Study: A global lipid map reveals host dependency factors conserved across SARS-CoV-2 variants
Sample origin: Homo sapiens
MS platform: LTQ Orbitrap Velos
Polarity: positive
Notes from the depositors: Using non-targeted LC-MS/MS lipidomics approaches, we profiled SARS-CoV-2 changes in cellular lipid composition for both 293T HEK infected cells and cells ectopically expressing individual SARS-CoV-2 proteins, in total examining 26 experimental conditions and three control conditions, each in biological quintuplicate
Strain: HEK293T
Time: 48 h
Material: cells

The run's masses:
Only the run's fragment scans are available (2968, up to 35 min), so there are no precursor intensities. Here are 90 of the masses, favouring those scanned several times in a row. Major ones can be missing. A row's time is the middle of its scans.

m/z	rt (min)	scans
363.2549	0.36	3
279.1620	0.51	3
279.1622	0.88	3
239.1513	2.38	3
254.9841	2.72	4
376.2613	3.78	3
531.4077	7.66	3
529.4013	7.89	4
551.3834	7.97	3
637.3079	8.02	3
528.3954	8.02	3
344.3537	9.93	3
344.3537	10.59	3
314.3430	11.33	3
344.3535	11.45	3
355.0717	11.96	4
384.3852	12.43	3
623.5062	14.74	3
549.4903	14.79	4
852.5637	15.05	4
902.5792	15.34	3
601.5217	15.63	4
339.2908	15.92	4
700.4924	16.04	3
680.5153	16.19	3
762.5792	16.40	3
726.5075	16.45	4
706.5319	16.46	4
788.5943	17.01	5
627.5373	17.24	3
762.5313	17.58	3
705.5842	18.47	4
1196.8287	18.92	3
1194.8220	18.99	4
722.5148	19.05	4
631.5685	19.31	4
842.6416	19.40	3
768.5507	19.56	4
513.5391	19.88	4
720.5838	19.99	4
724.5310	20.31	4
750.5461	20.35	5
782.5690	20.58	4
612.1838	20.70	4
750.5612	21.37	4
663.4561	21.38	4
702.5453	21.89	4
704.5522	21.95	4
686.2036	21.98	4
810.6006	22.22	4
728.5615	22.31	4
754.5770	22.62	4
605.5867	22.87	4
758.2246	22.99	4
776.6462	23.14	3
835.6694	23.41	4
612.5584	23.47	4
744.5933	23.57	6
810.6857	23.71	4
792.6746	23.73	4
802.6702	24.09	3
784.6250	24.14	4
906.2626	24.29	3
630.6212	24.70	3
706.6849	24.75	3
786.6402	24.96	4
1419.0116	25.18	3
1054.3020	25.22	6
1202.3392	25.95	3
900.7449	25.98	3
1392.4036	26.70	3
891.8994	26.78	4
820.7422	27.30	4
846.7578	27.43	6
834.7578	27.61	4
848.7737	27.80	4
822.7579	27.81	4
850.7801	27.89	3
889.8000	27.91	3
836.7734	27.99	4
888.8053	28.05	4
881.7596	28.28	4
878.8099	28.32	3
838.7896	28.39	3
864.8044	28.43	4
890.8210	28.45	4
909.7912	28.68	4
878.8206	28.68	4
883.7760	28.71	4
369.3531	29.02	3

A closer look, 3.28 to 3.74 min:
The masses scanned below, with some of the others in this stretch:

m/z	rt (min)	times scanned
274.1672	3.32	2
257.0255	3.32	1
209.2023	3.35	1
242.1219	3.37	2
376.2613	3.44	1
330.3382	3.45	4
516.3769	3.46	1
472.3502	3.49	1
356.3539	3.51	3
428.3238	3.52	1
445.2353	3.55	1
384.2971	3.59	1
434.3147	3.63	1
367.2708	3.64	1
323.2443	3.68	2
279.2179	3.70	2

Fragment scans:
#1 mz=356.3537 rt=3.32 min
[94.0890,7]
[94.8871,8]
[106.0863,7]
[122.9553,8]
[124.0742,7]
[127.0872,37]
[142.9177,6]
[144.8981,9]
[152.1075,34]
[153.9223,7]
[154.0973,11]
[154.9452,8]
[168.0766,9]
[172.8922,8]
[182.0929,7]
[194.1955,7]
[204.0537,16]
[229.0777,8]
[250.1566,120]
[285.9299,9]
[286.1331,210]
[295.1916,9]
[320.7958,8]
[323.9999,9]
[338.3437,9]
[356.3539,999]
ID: Best ion formula, uncertain: C22H46NO2+. This scan alone may not settle the call.

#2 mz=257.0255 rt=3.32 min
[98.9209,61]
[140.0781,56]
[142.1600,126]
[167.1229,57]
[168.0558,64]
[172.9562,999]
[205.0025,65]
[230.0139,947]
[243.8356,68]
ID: Ion C11H11Cl2N2O+, likely [M+H]+ of C11H10Cl2N2O; structure open. Class: Benzene and substituted derivatives. This scan alone may not settle the call.
Peak formulas, by exact mass:
  172.9562: C7H3Cl2O+
  230.0139: C10H10Cl2NO+

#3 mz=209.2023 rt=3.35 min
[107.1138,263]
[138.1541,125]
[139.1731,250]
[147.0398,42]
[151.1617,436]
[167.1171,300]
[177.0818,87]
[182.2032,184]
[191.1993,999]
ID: Best ion formula, uncertain: C13H25N2+. This scan alone may not settle the call. Much of the strong signal is not assigned to this ion.

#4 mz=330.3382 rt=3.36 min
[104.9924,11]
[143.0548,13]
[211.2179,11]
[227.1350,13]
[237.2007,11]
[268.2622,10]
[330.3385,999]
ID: Best ion formula, uncertain: C20H44NO2+.

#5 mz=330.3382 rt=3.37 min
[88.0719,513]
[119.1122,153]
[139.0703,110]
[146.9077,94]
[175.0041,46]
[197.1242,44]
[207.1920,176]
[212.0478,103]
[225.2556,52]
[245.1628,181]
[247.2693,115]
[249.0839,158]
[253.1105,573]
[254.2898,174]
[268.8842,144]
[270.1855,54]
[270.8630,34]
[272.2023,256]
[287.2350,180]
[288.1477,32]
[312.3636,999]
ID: Best ion formula, uncertain: C20H44NO2+. Much of the strong signal is not assigned to this ion.

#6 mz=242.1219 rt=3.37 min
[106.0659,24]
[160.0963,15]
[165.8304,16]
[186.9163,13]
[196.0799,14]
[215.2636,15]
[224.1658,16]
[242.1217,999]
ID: Best ion formula, uncertain: C12H20NO2S+.

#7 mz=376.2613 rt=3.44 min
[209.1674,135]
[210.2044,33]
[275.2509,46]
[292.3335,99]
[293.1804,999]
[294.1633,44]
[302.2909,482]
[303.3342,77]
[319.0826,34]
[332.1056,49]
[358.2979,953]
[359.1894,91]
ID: Best ion formula, uncertain: C21H34N3O3+. Another ion of the same compound would help confirm this. Much of the strong signal is not assigned to this ion.

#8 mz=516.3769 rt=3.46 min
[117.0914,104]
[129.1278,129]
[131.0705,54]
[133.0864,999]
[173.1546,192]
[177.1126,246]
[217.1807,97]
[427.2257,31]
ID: [M+NH4]+ of C24H50O10; best candidate, uncertain: CCCCCCOCCOCCOCCOCCOCCOCCOCCOCCOCCO. Class: Organooxygen compounds.
Structure candidates for C24H50O10 [M+NH4]+, most likely first:
  CCCCCCOCCOCCOCCOCCOCCOCCOCCOCCOCCO, p=0.62
  CCC(C)CCOCCOCCOCCOCCOCCOCCOCCOCCOCCO (in silico), p=0.03
  other, p=0.35
Peak formulas, by exact mass:
  117.0914: C6H13O2+
  129.1278: C8H17O+
  131.0705: C6H11O3+
  133.0864: C6H13O3+
  173.1546: C10H21O2+
  177.1126: C8H17O4+
  217.1807: C12H25O3+

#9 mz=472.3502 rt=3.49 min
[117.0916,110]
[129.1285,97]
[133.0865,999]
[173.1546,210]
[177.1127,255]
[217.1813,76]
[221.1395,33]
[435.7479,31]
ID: [M+NH4]+ of C22H46O9; best candidate, uncertain: CCCCCCOCCOCCOCCOCCOCCOCCOCCOCCO. Class: Organooxygen compounds.
Structure candidates for C22H46O9 [M+NH4]+, most likely first:
  CCCCCCOCCOCCOCCOCCOCCOCCOCCOCCO, p=0.65
  CCC(C)CCOCCOCCOCCOCCOCCOCCOCCOCCO, p=0.08
  other, p=0.27
Peak formulas, by exact mass:
  117.0916: C6H13O2+
  129.1285: C8H17O+
  133.0865: C6H13O3+
  173.1546: C10H21O2+
  177.1127: C8H17O4+
  217.1813: C12H25O3+

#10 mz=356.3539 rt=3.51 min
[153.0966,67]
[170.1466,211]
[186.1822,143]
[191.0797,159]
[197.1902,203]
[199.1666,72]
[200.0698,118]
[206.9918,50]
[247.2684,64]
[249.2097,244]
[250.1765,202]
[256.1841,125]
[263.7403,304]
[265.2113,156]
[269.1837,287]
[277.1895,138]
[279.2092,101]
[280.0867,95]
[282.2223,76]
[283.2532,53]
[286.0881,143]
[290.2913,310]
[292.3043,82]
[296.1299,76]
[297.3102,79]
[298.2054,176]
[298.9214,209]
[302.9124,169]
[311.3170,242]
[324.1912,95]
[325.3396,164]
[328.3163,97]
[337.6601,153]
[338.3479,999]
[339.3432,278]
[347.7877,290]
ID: Best ion formula, uncertain: C22H46NO2+. Much of the strong signal is not assigned to this ion.

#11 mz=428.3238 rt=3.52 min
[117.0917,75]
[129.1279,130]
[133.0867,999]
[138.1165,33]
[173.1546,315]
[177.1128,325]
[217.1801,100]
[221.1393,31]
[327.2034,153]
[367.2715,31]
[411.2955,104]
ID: [M+NH4]+ of C20H42O8; best candidate, uncertain: CCCCCCOCCOCCOCCOCCOCCOCCOCCO. Class: Organooxygen compounds.
Structure candidates for C20H42O8 [M+NH4]+, most likely first:
  CCCCCCOCCOCCOCCOCCOCCOCCOCCO, p=0.51
  CCC(C)CCOCCOCCOCCOCCOCCOCCOCCO, p=0.10
  CC(C)(C)CCOCCOCCOCCOCCOCCOCCOCCO, p=0.06
  CCCC(C)COCCOCCOCCOCCOCCOCCOCCO, p=0.03
  other, p=0.30
Peak formulas, by exact mass:
  117.0917: C6H13O2+
  129.1279: C8H17O+
  133.0867: C6H13O3+
  173.1546: C10H21O2+
  177.1128: C8H17O4+
  217.1801: C12H25O3+
  327.2034: C14H31O8+

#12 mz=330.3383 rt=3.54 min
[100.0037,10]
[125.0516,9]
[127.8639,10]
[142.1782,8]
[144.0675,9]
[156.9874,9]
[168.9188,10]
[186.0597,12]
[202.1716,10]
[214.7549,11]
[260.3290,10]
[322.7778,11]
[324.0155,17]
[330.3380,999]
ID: Best ion formula, uncertain: C20H44NO2+. This scan alone may not settle the call.

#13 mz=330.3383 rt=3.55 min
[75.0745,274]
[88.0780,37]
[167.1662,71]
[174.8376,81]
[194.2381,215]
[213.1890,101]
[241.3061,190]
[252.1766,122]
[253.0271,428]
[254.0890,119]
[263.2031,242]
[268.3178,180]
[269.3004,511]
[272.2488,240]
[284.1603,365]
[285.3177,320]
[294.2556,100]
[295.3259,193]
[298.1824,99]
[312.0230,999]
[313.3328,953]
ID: Best ion formula, uncertain: C20H44NO2+. This scan alone may not settle the call. Much of the strong signal is not assigned to this ion.

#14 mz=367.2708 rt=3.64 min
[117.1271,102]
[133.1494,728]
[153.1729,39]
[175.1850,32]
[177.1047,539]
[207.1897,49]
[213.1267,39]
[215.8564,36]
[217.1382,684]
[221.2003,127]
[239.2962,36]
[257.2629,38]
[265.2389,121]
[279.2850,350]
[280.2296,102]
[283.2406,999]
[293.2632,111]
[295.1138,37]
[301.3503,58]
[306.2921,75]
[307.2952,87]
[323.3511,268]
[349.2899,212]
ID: Ion formula C18H39O7+; adduct and structure open. This scan alone may not settle the call. Much of the strong signal is not assigned to this ion.

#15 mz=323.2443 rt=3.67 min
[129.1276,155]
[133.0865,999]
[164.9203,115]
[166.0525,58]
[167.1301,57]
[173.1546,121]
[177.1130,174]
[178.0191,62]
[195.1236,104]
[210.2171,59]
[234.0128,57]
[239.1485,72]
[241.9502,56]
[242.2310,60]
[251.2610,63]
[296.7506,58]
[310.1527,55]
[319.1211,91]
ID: Best ion formula, uncertain: C16H35O6+. Another ion of the same compound would help confirm this.
Peak formulas, by exact mass:
  129.1276: C8H17O+
  133.0865: C6H13O3+
  173.1546: C10H21O2+
  177.1130: C8H17O4+
  195.1236: C8H19O5+

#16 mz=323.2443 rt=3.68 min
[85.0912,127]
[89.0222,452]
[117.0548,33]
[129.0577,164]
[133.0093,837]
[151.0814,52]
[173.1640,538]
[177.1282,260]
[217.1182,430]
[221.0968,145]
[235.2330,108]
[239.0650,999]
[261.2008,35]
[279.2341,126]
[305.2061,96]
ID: Ion formula C16H35O6+; adduct and structure open. This scan alone may not settle the call. Much of the strong signal is not assigned to this ion.

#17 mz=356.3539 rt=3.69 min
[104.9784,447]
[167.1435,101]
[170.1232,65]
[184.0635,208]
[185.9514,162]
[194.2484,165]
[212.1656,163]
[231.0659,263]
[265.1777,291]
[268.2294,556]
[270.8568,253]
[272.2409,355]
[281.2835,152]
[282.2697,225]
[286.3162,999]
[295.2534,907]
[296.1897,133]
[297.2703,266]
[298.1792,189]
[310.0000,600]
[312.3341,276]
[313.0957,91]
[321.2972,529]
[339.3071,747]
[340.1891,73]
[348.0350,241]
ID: Best ion formula, uncertain: C22H46NO2+. Much of the strong signal is not assigned to this ion.

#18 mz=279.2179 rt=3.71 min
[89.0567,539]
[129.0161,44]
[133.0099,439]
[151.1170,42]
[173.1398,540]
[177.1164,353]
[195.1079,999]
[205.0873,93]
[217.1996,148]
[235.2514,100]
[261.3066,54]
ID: Ion formula C14H31O5+; adduct and structure open. This scan alone may not settle the call. Much of the strong signal is not assigned to this ion.

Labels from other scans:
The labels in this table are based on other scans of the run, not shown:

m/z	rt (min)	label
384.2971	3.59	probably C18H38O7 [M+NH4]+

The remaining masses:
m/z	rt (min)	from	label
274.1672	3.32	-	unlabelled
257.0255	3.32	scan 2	probably C11H10Cl2N2O [M+H]+
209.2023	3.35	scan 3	tentatively C13H25N2+ (the spectrum may be mixed)
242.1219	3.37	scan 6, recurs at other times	tentatively C12H20NO2S+ (perhaps background, or a peak's tail)
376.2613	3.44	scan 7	tentatively C21H34N3O3+ (the spectrum may be mixed)
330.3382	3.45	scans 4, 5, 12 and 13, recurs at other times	tentatively C20H44NO2+ (perhaps background, or a peak's tail)
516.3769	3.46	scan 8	tentatively CCCCCCOCCOCCOCCOCCOCCOCCOCCOCCOCCO, C24H50O10 [M+NH4]+, usually a lab contaminant
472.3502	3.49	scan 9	tentatively CCCCCCOCCOCCOCCOCCOCCOCCOCCOCCO, C22H46O9 [M+NH4]+, usually a lab contaminant
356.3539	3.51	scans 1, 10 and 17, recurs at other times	tentatively C22H46NO2+ (perhaps background, or a peak's tail)
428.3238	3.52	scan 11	tentatively CCCCCCOCCOCCOCCOCCOCCOCCOCCO, C20H42O8 [M+NH4]+, usually a lab contaminant
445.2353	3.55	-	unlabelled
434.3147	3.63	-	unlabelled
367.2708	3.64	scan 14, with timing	probably [M+H]+ of the molecule that gives 384.2971 (C18H38O7)
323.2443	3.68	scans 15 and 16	tentatively C16H35O6+
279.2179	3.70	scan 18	probably C14H31O5+ (the spectrum may be mixed)

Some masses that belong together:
- At 3.59 min, 2 masses probably come from one molecule, C18H38O7: 384.2971 [M+NH4]+ and 367.2708 [M+H]+.